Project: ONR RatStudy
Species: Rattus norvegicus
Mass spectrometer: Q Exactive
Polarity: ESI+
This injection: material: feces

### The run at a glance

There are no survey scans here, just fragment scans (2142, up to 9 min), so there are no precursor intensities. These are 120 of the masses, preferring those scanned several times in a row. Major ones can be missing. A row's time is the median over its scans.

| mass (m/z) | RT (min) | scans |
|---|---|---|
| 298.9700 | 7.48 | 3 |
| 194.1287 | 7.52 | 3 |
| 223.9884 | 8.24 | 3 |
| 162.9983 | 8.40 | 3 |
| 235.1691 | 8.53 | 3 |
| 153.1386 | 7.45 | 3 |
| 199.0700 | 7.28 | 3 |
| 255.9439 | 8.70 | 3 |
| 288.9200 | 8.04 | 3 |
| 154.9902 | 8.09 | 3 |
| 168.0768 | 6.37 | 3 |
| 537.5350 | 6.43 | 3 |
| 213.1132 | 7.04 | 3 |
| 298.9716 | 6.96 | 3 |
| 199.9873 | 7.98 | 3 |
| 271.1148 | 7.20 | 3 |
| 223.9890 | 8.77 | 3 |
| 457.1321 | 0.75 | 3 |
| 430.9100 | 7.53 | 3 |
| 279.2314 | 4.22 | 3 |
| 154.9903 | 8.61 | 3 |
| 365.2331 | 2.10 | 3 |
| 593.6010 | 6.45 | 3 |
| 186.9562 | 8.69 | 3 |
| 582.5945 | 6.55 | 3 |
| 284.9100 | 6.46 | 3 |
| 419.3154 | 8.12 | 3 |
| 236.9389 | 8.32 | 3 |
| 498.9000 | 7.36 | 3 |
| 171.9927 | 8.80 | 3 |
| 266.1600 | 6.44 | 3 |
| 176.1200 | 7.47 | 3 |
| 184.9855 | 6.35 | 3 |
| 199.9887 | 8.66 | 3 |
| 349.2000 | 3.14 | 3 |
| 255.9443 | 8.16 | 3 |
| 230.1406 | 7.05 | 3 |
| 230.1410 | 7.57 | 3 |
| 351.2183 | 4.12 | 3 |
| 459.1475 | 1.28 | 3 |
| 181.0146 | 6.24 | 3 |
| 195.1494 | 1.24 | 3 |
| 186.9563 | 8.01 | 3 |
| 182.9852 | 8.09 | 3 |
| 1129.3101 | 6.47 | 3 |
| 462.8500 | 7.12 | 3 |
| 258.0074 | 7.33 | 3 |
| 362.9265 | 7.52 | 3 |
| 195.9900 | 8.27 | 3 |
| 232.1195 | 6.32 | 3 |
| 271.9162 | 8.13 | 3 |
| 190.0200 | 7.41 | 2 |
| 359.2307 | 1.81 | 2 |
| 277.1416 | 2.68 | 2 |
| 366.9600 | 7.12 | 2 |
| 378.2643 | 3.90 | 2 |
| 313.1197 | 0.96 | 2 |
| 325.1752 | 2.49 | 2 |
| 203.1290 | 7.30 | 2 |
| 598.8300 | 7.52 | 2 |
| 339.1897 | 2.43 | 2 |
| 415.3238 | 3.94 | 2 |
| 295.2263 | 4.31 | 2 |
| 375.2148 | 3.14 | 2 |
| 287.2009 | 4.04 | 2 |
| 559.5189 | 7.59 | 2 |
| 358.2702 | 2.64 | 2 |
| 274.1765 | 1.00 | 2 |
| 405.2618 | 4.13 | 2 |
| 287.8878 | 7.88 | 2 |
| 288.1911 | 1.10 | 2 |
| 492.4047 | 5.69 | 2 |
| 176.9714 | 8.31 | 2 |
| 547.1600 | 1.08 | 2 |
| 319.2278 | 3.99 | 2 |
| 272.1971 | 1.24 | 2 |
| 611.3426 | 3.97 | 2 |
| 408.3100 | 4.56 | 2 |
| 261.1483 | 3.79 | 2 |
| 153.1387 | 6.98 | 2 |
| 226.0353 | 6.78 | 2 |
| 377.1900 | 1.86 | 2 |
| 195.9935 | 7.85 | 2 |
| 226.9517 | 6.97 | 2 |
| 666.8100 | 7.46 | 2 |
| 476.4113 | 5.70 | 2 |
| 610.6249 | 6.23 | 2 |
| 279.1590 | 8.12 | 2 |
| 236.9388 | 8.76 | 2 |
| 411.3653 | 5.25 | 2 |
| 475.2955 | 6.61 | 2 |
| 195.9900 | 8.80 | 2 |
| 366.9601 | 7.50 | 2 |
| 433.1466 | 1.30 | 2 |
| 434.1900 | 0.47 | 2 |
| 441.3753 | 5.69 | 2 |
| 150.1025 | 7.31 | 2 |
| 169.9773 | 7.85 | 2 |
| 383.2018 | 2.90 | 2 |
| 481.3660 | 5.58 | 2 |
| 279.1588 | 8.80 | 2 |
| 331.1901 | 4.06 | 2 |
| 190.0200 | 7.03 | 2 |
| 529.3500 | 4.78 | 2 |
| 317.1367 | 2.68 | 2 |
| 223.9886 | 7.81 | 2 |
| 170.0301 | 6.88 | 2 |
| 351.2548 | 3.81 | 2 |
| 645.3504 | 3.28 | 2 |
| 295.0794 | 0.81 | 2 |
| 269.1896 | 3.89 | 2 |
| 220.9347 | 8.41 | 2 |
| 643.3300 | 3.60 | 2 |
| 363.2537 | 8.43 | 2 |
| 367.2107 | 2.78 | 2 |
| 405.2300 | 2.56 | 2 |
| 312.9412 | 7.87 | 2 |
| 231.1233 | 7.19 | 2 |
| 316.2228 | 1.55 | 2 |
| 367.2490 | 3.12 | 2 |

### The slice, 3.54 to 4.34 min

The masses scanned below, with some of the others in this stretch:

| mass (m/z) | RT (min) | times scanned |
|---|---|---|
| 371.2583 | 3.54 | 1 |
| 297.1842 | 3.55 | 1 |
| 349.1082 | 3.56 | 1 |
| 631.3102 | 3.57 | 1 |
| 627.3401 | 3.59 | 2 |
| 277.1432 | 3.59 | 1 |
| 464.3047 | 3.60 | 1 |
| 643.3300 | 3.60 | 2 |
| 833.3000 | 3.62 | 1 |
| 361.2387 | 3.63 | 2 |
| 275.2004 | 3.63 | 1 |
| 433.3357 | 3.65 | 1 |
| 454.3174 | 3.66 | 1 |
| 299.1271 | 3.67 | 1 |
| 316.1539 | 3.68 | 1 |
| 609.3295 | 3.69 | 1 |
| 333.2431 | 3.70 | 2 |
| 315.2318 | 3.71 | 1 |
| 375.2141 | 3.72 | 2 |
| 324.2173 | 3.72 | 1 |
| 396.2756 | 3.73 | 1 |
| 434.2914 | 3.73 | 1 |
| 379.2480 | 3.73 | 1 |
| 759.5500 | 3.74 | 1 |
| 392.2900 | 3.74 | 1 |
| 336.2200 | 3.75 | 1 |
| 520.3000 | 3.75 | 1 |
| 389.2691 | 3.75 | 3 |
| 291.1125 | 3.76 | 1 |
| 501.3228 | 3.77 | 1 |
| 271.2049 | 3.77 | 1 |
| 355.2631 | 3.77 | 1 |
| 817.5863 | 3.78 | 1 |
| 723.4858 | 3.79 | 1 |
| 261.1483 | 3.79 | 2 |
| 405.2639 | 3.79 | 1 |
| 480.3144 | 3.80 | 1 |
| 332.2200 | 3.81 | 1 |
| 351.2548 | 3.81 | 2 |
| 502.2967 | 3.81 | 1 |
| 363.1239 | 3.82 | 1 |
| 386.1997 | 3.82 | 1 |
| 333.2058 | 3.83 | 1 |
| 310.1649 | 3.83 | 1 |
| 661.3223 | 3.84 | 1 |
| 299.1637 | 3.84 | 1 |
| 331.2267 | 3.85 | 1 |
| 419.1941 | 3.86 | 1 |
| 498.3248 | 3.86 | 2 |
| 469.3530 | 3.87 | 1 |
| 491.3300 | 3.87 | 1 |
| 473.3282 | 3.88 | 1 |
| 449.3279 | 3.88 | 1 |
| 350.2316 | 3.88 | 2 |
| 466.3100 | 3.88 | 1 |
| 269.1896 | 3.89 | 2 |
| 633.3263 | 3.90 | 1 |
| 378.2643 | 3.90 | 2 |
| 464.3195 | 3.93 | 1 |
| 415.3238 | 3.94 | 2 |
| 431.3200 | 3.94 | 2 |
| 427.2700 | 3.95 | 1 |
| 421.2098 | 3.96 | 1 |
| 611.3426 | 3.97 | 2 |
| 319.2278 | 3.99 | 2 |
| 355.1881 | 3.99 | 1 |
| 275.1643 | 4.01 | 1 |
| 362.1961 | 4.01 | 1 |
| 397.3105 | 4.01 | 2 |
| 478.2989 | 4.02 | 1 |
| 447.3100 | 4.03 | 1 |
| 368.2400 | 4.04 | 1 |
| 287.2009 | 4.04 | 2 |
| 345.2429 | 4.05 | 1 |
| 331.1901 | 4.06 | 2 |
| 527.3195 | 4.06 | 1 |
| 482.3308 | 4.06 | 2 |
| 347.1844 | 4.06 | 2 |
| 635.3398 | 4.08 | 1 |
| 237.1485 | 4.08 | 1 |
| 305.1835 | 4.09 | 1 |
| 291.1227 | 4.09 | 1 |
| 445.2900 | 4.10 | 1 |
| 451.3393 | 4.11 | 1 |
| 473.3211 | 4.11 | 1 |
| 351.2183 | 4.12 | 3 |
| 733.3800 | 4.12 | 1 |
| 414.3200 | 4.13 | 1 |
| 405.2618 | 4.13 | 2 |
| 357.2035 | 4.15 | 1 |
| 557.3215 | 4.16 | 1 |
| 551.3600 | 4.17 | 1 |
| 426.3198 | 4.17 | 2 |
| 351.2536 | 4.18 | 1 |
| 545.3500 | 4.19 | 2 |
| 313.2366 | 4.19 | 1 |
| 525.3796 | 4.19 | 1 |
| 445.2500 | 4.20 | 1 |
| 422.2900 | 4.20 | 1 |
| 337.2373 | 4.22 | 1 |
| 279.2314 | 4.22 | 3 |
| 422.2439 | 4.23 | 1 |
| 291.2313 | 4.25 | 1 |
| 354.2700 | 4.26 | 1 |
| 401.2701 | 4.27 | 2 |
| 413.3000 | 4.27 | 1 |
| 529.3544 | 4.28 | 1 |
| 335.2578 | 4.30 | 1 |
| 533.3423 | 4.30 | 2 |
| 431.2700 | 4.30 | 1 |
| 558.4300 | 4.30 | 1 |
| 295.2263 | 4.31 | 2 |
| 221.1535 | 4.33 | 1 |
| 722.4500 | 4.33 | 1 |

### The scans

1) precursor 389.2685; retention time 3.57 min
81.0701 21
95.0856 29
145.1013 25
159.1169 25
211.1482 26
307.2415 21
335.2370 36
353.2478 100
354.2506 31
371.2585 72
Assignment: Composition C24H37O4+; not identified further. Estimated probability 1.00. Class: Steroids and steroid derivatives.
Peak formulas, by exact mass: 81.0701: C6H9+; 95.0856: C7H11+; 145.1013: C11H13+; 159.1169: C12H15+; 211.1482: C16H19+; 307.2415: C23H31+; 335.2370: C24H31O+; 353.2478: C24H33O2+; 371.2585: C24H35O3+

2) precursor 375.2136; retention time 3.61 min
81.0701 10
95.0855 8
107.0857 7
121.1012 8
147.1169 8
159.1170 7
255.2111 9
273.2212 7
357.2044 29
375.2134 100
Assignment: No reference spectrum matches. Ranked ion formulas (unconfirmed): C20H32NaO5+ 0.43. Precursor loses H2O to 357.2044. By mass alone: 159.1170 C12H15+, 147.1169 C11H15+, 121.1012 C9H13+, 107.0857 C8H11+, 95.0855 C7H11+, 81.0701 C6H9+.

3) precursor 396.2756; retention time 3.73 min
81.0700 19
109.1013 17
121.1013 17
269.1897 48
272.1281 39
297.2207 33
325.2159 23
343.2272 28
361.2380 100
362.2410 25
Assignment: Ion C22H38NO5+, likely [M+NH4]+ of C22H34O5; structure open. Estimated probability 0.97. Class: Steroids and steroid derivatives.
Peak formulas, by exact mass: 81.0700: C6H9+; 109.1013: C8H13+; 121.1013: C9H13+; 269.1897: C19H25O+; 297.2207: C21H29O+; 325.2159: C22H29O2+; 343.2272: C22H31O3+; 361.2380: C22H33O4+

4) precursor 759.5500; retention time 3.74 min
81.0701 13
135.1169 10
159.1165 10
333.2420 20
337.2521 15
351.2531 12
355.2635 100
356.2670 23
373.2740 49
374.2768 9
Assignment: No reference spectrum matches. No formula scored well. By mass alone: 159.1165 C12H15+, 135.1169 C10H15+, 81.0701 C6H9+.

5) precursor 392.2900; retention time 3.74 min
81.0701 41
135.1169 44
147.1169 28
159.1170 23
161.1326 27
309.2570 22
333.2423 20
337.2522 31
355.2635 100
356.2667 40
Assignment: Tentative composition C24H39O4+. The selected precursor is its M+1 isotope peak. Estimated probability 0.66.

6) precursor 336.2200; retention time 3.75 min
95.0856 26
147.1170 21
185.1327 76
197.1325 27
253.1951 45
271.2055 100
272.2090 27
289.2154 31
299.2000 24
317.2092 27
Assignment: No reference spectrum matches. No formula scored well. By mass alone: 147.1170 C11H15+, 95.0856 C7H11+.

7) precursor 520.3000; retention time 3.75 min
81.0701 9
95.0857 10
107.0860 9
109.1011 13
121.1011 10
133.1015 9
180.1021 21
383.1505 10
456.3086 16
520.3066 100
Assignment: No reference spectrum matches. No formula scored well. By mass alone: 133.1015 C10H13+, 121.1011 C9H13+, 109.1011 C8H13+, 107.0860 C8H11+, 95.0857 C7H11+, 81.0701 C6H9+.

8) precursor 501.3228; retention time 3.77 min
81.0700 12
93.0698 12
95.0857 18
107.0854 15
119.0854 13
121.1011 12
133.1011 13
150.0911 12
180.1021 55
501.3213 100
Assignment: Tentative composition C30H45O6+. This scan alone may not settle the call. Estimated probability 0.70.
Peak formulas, by exact mass: 81.0700: C6H9+; 93.0698: C7H9+; 95.0857: C7H11+; 107.0854: C8H11+; 119.0854: C9H11+; 121.1011: C9H13+; 133.1011: C10H13+; 501.3213: C30H45O6+ precursor

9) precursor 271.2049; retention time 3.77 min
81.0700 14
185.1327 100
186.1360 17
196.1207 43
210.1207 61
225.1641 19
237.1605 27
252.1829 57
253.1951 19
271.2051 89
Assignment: Composition C19H27O+; not identified further.

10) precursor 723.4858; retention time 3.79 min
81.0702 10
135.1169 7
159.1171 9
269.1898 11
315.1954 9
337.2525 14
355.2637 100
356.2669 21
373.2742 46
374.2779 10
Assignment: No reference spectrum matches. No formula scored well. By mass alone: 159.1171 C12H15+, 135.1169 C10H15+, 81.0702 C6H9+.

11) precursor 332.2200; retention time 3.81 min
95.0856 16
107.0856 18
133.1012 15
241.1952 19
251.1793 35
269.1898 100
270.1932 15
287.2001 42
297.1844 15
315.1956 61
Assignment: Ion C20H30NO3+, likely [M+NH4]+ of C20H26O3; structure open. Estimated probability 0.86.
Peak formulas, by exact mass: 95.0856: C7H11+; 107.0856: C8H11+; 133.1012: C10H13+; 241.1952: C18H25+; 251.1793: C19H23+; 269.1898: C19H25O+; 287.2001: C19H27O2+; 297.1844: C20H25O2+; 315.1956: C20H27O3+

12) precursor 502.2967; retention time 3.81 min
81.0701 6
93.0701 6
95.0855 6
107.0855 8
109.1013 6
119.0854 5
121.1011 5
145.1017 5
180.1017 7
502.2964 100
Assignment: Ion C27H45NNaO4S+, likely [M+Na]+ of C27H45NO4S; structure open. Estimated probability 0.91. Class: Steroids and steroid derivatives. This ion alone may not settle the call.
Peak formulas, by exact mass: 81.0701: C6H9+; 93.0701: C7H9+; 95.0855: C7H11+; 107.0855: C8H11+; 109.1013: C8H13+; 119.0854: C9H11+; 121.1011: C9H13+; 145.1017: C11H13+; 180.1017: C10H14NO2+; 502.2964: C27H45NNaO4S+ precursor

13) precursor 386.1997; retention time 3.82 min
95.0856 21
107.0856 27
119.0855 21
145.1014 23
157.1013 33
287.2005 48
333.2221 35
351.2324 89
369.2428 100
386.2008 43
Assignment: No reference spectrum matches. No formula scored well. By mass alone: 157.1013 C12H13+, 145.1014 C11H13+, 119.0855 C9H11+, 107.0856 C8H11+, 95.0856 C7H11+.

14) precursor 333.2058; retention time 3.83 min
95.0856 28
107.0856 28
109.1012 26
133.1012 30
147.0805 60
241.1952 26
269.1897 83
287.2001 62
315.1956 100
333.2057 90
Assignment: Level 3: related to the [M+H-H2O]+ ion of 12,15-dihydroxy-7-methyl-8-oxabicyclo[11.3.0]hexadeca-2,10-dien-9-one, CC1CCCC=CC2CC(O)CC2C(O)C=CC(=O)O1, with +C4H6O (+70.0419 Da). Ion formula C20H29O4+. Treat the relationship as a lead only.
Peak formulas, by exact mass: 95.0856: C7H11+; 107.0856: C8H11+; 109.1012: C8H13+; 133.1012: C10H13+; 147.0805: C10H11O+; 269.1897: C19H25O+; 287.2001: C19H27O2+; 315.1956: C20H27O3+; 333.2057: C20H29O4+ precursor

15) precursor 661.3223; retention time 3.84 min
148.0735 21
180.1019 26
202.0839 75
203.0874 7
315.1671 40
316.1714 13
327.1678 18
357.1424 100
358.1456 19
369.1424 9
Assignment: Ion C34H46N4NaO8+, likely [M+Na]+ of C34H46N4O8; structure open. Estimated probability 0.78. Class: Tetrapyrroles and derivatives.
Peak formulas, by exact mass: 148.0735: C7H11NNaO+; 180.1019: C10H14NO2+

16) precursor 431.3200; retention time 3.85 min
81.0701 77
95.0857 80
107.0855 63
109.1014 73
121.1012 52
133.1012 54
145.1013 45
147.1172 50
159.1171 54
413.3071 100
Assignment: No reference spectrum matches. Ranked ion formulas (unconfirmed): C24H47O4S+ 0.34. By mass alone: 159.1171 C12H15+, 147.1172 C11H15+, 145.1013 C11H13+, 133.1012 C10H13+, 121.1012 C9H13+, 109.1014 C8H13+, 107.0855 C8H11+, 95.0857 C7H11+, 81.0701 C6H9+.

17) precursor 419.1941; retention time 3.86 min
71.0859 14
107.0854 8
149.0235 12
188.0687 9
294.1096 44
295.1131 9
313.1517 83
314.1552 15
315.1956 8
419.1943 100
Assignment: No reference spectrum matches. No formula scored well. By mass alone: 107.0854 C8H11+, 71.0859 C5H11+.

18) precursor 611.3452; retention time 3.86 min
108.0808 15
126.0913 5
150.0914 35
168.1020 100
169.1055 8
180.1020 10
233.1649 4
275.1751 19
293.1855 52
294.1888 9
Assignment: Tentative composition C33H47N4O7+. Estimated probability 0.85. Class: Tetrapyrroles and derivatives.
Peak formulas, by exact mass: 108.0808: C7H10N+; 126.0913: C7H12NO+; 150.0914: C9H12NO+; 168.1020: C9H14NO2+; 180.1020: C10H14NO2+; 275.1751: C16H23N2O2+; 293.1855: C16H25N2O3+

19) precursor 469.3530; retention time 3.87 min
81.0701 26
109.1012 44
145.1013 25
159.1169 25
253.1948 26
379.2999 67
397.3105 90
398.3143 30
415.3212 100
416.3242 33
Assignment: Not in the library, but it fragments like 5beta-Bufol (CC(CCCC(C)(O)CO)C1CCC2C3C(O)CC4CC(O)CCC4(C)C3CC(O)C12C) offset by +15.9949 = +O. That gives C27H48O6 ([M+H]+). The formula is firmer than the structure.
Peak formulas, by exact mass: 109.1012: C8H13+; 145.1013: C11H13+; 159.1169: C12H15+; 253.1948: C19H25+; 379.2999: C27H39O+; 397.3105: C27H41O2+; 415.3212: C27H43O3+

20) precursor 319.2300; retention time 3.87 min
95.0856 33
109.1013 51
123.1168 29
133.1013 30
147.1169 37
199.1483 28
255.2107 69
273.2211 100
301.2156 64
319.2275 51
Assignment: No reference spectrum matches. No formula scored well. By mass alone: 109.1013 C8H13+, 95.0856 C7H11+.

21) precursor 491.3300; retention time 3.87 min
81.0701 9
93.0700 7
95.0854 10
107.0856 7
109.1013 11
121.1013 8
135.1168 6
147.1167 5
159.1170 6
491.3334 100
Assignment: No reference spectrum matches. Ranked ion formulas (unconfirmed): C36H43O+ 0.36. By mass alone: 159.1170 C12H15+, 147.1167 C11H15+, 135.1168 C10H15+, 121.1013 C9H13+, 109.1013 C8H13+, 107.0856 C8H11+, 95.0854 C7H11+, 93.0700 C7H9+, 81.0701 C6H9+.

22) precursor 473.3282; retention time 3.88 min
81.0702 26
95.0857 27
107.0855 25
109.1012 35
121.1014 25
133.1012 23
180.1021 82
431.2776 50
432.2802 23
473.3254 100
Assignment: Tentative composition C29H45O5+. This scan alone may not settle the call. Estimated probability 0.75.
Peak formulas, by exact mass: 81.0702: C6H9+; 95.0857: C7H11+; 107.0855: C8H11+; 109.1012: C8H13+; 121.1014: C9H13+; 133.1012: C10H13+; 431.2776: C26H39O5+; 473.3254: C29H45O5+ precursor

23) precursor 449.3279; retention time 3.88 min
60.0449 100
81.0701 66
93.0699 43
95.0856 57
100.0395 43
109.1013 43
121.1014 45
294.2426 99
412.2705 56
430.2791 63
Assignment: Composition C27H45O5+; not identified further. This scan alone may not settle the call. Estimated probability 0.97.
Peak formulas, by exact mass: 81.0701: C6H9+; 93.0699: C7H9+; 95.0856: C7H11+; 109.1013: C8H13+; 121.1014: C9H13+

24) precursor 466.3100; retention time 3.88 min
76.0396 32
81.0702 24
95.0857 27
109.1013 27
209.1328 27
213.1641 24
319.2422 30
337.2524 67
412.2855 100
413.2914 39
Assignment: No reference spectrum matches. No formula scored well. By mass alone: 109.1013 C8H13+, 95.0857 C7H11+, 81.0702 C6H9+, 76.0396 C2H6NO2+.

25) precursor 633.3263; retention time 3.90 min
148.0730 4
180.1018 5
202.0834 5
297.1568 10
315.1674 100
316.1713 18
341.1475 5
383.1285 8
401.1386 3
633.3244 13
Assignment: Tentative composition C33H46N4NaO7+. This ion alone may not settle the call. Estimated probability 0.66.
Peak formulas, by exact mass: 148.0730: C7H11NNaO+; 180.1018: C10H14NO2+; 383.1285: C23H20NaO4+; 633.3244: C33H46N4NaO7+ precursor

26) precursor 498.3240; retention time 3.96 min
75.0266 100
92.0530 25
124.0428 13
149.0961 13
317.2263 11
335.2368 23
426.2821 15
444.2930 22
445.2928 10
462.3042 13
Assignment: Ion C27H48NO5S+, likely [M+H]+ of C27H47NO5S; structure open. Estimated probability 0.93. Class: Steroids and steroid derivatives.
Peak formulas, by exact mass: 75.0266: C3H7S+; 92.0530: C3H10NS+; 124.0428: C3H10NO2S+; 149.0961: C10H13O+; 317.2263: C24H29+; 335.2368: C24H31O+; 426.2821: C27H40NOS+; 444.2930: C27H42NO2S+; 462.3042: C27H44NO3S+
Candidates for C27H47NO5S [M+H]+, with the chance of each: CSCCNC(=O)CCC(C)C1CCC2C3C(O)C(O)C4CC(O)CCC4(C)C3CC(O)C12C (in silico), p=0.14; CSCCNC(=O)CCC(C)C1CCC2C3C(O)CC4(O)CC(O)CCC4(C)C3CC(O)C12C (in silico), p=0.03; none of these, p=0.83

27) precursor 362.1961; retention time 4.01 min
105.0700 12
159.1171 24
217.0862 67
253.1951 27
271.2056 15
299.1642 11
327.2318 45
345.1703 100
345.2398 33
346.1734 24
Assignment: Ion C20H28NO5+, likely [M+NH4]+ of C20H24O5; structure open. Estimated probability 0.95.
Peak formulas, by exact mass: 105.0700: C8H9+; 159.1171: C12H15+; 217.0862: C13H13O3+; 253.1951: C19H25+; 271.2056: C19H27O+; 299.1642: C19H23O3+; 345.1703: C20H25O5+

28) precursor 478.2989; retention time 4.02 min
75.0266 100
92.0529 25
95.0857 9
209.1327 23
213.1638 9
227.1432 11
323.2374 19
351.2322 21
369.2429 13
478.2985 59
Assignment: Ion C27H44NO4S+, likely [M+H]+ of C27H43NO4S; structure open. Estimated probability 0.88. Class: Steroids and steroid derivatives.
Peak formulas, by exact mass: 75.0266: C3H7S+; 92.0529: C3H10NS+; 95.0857: C7H11+; 209.1327: C16H17+; 213.1638: C16H21+; 227.1432: C16H19O+; 323.2374: C23H31O+; 351.2322: C24H31O2+; 369.2429: C24H33O3+; 478.2985: C27H44NO4S+ precursor
Candidates for C27H43NO4S [M+H]+, with the chance of each: CSCCNC(=O)CCC(C)C1CCC2C3C(=O)CC4CC(O)CCC4(C)C3CC(=O)C12C (in silico), p=0.14; none of these, p=0.86

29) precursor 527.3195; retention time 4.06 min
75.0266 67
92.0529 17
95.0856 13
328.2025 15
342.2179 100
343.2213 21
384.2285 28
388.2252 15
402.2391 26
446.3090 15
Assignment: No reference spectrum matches. No formula scored well. By mass alone: 95.0856 C7H11+.

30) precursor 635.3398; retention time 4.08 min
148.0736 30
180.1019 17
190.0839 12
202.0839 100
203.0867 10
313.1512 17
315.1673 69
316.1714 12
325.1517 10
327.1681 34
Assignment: Tentative composition C33H48N4NaO7+. Estimated probability 0.69.
Peak formulas, by exact mass: 148.0736: C7H11NNaO+; 180.1019: C10H14NO2+; 190.0839: C9H13NNaO2+

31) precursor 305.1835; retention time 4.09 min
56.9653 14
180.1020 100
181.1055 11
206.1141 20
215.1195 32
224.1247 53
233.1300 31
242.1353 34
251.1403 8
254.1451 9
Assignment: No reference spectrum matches. No formula scored well.

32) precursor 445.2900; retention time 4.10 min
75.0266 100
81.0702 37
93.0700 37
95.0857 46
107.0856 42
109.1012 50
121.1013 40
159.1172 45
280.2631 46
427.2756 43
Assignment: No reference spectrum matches. No formula scored well. By mass alone: 159.1172 C12H15+, 121.1013 C9H13+, 109.1012 C8H13+, 107.0856 C8H11+, 95.0857 C7H11+, 93.0700 C7H9+, 81.0702 C6H9+.

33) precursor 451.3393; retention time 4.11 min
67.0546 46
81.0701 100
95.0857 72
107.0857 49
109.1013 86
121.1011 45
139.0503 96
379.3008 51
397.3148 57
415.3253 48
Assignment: Composition C27H47O5+; not identified further. This scan alone may not settle the call. Estimated probability 0.97.
Peak formulas, by exact mass: 67.0546: C5H7+; 81.0701: C6H9+; 95.0857: C7H11+; 107.0857: C8H11+; 109.1013: C8H13+; 121.1011: C9H13+; 379.3008: C27H39O+

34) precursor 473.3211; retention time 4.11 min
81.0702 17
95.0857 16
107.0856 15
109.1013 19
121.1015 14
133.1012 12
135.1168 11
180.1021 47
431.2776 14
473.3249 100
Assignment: Ion C27H46NaO5+, likely [M+Na]+ of C27H46O5; structure open. Estimated probability 0.72.
Peak formulas, by exact mass: 81.0702: C6H9+; 95.0857: C7H11+; 107.0856: C8H11+; 109.1013: C8H13+; 121.1015: C9H13+; 133.1012: C10H13+; 135.1168: C10H15+; 431.2776: C24H40NaO5+; 473.3249: C27H46NaO5+ precursor
Candidates for C27H46O5 [M+Na]+, with the chance of each: CC(C)OC(=O)CCC(C)C1CCC2C3C(O)C(O)C4CC(O)CCC4(C)C3CCC12C, p=0.14; CCCOC(=O)CCC(C)C1CCC2C3C(O)CC4CC(O)CCC4(C)C3CC(O)C12C, p=0.03; none of these, p=0.83

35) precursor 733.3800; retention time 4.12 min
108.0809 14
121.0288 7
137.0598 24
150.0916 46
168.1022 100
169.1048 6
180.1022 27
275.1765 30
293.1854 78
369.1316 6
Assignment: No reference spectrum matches. No formula scored well. By mass alone: 108.0809 C7H10N+.

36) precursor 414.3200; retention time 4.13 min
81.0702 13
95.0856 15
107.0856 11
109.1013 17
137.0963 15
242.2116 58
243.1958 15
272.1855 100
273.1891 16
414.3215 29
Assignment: Tentative composition C23H44NO5+. The call may need more than this one scan. Estimated probability 0.62.
Peak formulas, by exact mass: 81.0702: C6H9+; 95.0856: C7H11+; 107.0856: C8H11+; 109.1013: C8H13+; 137.0963: C9H13O+; 242.2116: C14H28NO2+; 243.1958: C14H27O3+; 272.1855: C14H26NO4+; 414.3215: C23H44NO5+ precursor

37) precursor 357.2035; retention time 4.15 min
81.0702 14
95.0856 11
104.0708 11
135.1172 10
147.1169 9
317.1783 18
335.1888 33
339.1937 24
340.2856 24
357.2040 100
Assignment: Ion C20H30NaO4+, likely [M+Na]+ of C20H30O4; structure open. Estimated probability 0.88.
Peak formulas, by exact mass: 81.0702: C6H9+; 95.0856: C7H11+; 135.1172: C10H15+; 147.1169: C11H15+; 339.1937: C20H28NaO3+; 357.2040: C20H30NaO4+ precursor

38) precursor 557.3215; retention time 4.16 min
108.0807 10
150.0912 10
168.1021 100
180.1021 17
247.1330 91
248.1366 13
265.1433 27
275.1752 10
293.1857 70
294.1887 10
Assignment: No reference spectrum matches. Ranked ion formulas (unconfirmed): C31H45N2O7+ 0.11. By mass alone: 108.0807 C7H10N+.

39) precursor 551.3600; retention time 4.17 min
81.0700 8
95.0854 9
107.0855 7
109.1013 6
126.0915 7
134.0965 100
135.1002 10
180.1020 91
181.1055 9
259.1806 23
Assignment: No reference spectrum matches. No formula scored well. By mass alone: 134.0965 C9H12N+, 109.1013 C8H13+, 107.0855 C8H11+, 95.0854 C7H11+, 81.0700 C6H9+.

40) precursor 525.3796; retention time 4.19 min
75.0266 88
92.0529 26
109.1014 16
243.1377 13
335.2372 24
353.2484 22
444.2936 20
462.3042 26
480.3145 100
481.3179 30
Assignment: Tentative composition C30H53O7+. This ion alone may not settle the call. Much of the strong signal is not assigned to this ion.

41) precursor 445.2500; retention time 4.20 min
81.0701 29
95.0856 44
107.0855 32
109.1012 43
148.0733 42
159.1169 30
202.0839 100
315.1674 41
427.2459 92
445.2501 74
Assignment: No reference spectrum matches. No formula scored well. By mass alone: 159.1169 C12H15+, 109.1012 C8H13+, 107.0855 C8H11+, 95.0856 C7H11+, 81.0701 C6H9+.

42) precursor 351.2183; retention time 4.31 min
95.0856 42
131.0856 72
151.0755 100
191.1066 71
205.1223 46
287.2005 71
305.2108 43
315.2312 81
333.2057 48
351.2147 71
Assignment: Ion C20H31O5+, likely [M+H]+ of C20H30O5; structure open. Estimated probability 0.93.
Peak formulas, by exact mass: 95.0856: C7H11+; 131.0856: C10H11+; 151.0755: C9H11O2+; 191.1066: C12H15O2+; 205.1223: C13H17O2+; 287.2005: C19H27O2+; 305.2108: C19H29O3+; 333.2057: C20H29O4+; 351.2147: C20H31O5+ precursor

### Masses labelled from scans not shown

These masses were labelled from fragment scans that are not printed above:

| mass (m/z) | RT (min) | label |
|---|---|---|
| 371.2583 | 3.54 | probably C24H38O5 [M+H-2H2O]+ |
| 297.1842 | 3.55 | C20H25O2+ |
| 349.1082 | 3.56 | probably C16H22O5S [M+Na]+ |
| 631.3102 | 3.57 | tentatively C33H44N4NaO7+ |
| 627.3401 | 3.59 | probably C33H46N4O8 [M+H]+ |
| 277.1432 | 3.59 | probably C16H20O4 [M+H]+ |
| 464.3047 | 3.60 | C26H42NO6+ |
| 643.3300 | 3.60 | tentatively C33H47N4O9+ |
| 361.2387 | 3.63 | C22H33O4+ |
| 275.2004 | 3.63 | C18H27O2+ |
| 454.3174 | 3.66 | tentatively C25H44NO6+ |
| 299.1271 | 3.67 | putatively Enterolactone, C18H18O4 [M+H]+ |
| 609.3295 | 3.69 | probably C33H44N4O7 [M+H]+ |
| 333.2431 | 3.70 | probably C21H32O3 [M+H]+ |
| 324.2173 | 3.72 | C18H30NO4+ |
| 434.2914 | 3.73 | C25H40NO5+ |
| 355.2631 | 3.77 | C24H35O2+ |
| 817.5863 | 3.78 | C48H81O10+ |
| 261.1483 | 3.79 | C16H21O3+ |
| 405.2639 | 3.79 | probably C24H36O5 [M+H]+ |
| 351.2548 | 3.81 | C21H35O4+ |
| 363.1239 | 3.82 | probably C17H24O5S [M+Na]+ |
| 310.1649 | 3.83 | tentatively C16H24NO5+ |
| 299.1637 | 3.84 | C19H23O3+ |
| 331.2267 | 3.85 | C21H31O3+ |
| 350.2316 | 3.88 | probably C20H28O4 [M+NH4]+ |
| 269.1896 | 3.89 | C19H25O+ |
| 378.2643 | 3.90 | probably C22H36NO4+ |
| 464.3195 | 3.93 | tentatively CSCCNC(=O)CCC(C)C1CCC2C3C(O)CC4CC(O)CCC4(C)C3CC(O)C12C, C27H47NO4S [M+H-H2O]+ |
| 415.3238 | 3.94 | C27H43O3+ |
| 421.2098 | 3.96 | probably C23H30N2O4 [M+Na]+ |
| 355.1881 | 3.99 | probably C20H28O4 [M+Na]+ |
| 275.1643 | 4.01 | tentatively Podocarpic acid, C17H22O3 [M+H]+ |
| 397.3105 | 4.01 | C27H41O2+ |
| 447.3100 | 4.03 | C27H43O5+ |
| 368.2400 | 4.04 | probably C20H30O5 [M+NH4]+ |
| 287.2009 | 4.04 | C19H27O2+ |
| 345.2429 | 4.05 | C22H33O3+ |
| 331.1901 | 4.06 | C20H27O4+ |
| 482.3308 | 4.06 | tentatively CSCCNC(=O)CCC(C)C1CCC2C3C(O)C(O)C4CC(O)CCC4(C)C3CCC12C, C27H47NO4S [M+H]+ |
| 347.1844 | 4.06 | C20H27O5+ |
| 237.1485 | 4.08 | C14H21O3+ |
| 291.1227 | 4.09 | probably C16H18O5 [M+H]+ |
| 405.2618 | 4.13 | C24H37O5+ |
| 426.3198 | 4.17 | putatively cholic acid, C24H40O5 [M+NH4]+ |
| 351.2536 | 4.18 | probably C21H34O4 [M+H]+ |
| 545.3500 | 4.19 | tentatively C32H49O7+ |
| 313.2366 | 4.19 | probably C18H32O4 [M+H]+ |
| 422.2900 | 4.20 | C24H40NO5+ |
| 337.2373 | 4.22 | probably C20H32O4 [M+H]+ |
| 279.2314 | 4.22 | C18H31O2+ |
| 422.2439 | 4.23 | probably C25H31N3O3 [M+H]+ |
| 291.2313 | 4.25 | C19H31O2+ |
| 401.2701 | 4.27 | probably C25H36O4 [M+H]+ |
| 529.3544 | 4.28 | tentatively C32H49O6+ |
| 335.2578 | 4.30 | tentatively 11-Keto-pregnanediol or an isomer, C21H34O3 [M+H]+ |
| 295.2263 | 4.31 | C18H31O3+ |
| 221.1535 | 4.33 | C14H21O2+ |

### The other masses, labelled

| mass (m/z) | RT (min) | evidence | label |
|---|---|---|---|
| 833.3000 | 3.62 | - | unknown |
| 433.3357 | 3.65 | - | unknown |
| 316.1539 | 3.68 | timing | probably [M+NH4]+ of the molecule that gives 299.1271 (putatively Enterolactone) |
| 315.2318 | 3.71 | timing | probably [M+H-H2O]+ of the molecule that gives 333.2431 (C21H32O3) |
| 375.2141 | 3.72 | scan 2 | unknown |
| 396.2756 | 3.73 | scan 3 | probably C22H34O5 [M+NH4]+ |
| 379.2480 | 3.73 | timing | probably [M+H]+ of the molecule that gives 396.2756 (C22H34O5) |
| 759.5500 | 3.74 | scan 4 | unknown |
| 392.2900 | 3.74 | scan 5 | perhaps an isotope peak of C24H39O4+ |
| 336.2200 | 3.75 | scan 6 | unknown |
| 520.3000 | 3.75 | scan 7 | unknown |
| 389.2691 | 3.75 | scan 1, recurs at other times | C24H37O4+ (perhaps background, or a peak's tail) |
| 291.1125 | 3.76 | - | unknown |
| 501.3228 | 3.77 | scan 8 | tentatively C30H45O6+ |
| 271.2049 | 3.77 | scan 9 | probably C19H27O+ |
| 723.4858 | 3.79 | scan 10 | unknown |
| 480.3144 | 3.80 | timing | probably [M+H-H2O]+ of the molecule that gives 498.3248 (C27H47NO5S) |
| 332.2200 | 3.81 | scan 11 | probably C20H26O3 [M+NH4]+ |
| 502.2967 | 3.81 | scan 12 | probably C27H45NO4S [M+Na]+ |
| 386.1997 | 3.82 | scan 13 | unknown |
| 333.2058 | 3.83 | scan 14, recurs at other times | C20H29O4+ (perhaps background, or a peak's tail) |
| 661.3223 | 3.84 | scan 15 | probably C34H46N4O8 [M+Na]+ |
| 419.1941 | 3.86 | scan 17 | unknown |
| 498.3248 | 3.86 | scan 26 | probably C27H47NO5S [M+H]+ |
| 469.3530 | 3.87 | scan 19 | probably C27H48O6 [M+H]+ |
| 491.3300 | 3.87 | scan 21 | unknown |
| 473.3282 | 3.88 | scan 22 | tentatively C29H45O5+ |
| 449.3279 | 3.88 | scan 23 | probably C27H45O5+ |
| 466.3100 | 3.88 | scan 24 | unknown |
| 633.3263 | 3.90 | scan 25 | tentatively C33H46N4NaO7+ |
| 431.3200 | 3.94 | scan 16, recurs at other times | unknown (perhaps background, or a peak's tail) |
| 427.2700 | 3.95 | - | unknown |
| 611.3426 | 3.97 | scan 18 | tentatively C33H47N4O7+ |
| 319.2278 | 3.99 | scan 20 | unknown |
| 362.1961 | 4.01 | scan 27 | probably C20H24O5 [M+NH4]+ |
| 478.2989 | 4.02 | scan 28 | probably C27H43NO4S [M+H]+ |
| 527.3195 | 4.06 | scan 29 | unknown |
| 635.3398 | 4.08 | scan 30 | tentatively C33H48N4NaO7+ |
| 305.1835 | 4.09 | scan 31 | unknown |
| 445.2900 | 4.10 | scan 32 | unknown |
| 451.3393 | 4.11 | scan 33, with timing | probably [M+H]+ of the molecule that gives 473.3211 (C27H46O5) |
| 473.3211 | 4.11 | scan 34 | probably C27H46O5 [M+Na]+ |
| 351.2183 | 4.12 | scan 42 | probably C20H30O5 [M+H]+ |
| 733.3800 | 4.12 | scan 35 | unknown |
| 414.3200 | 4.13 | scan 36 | tentatively C23H44NO5+ |
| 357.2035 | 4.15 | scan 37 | probably C20H30O4 [M+Na]+ |
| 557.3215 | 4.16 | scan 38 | unknown |
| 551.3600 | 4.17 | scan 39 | unknown |
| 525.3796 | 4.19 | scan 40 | tentatively C30H53O7+ (the spectrum may be mixed) |
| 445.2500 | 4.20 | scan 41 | unknown |
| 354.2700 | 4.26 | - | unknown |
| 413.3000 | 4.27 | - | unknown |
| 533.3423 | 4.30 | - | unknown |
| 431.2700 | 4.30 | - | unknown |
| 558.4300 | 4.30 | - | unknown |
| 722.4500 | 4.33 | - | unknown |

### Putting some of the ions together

- At 3.67 min, 2 masses probably come from one molecule, putatively Enterolactone (C18H18O4): 299.1271 [M+H]+ and 316.1539 [M+NH4]+.
- At 3.70 min, 2 masses probably come from one molecule, C21H32O3: 333.2431 [M+H]+ and 315.2318 [M+H-H2O]+.
- At 3.73 min, 2 masses probably come from one molecule, C22H34O5: 396.2756 [M+NH4]+ and 379.2480 [M+H]+.
- At 3.86 min, 2 masses probably come from one molecule, C27H47NO5S: 498.3248 [M+H]+ and 480.3144 [M+H-H2O]+.
- At 4.11 min, 2 masses probably come from one molecule, C27H46O5: 473.3211 [M+Na]+ and 451.3393 [M+H]+.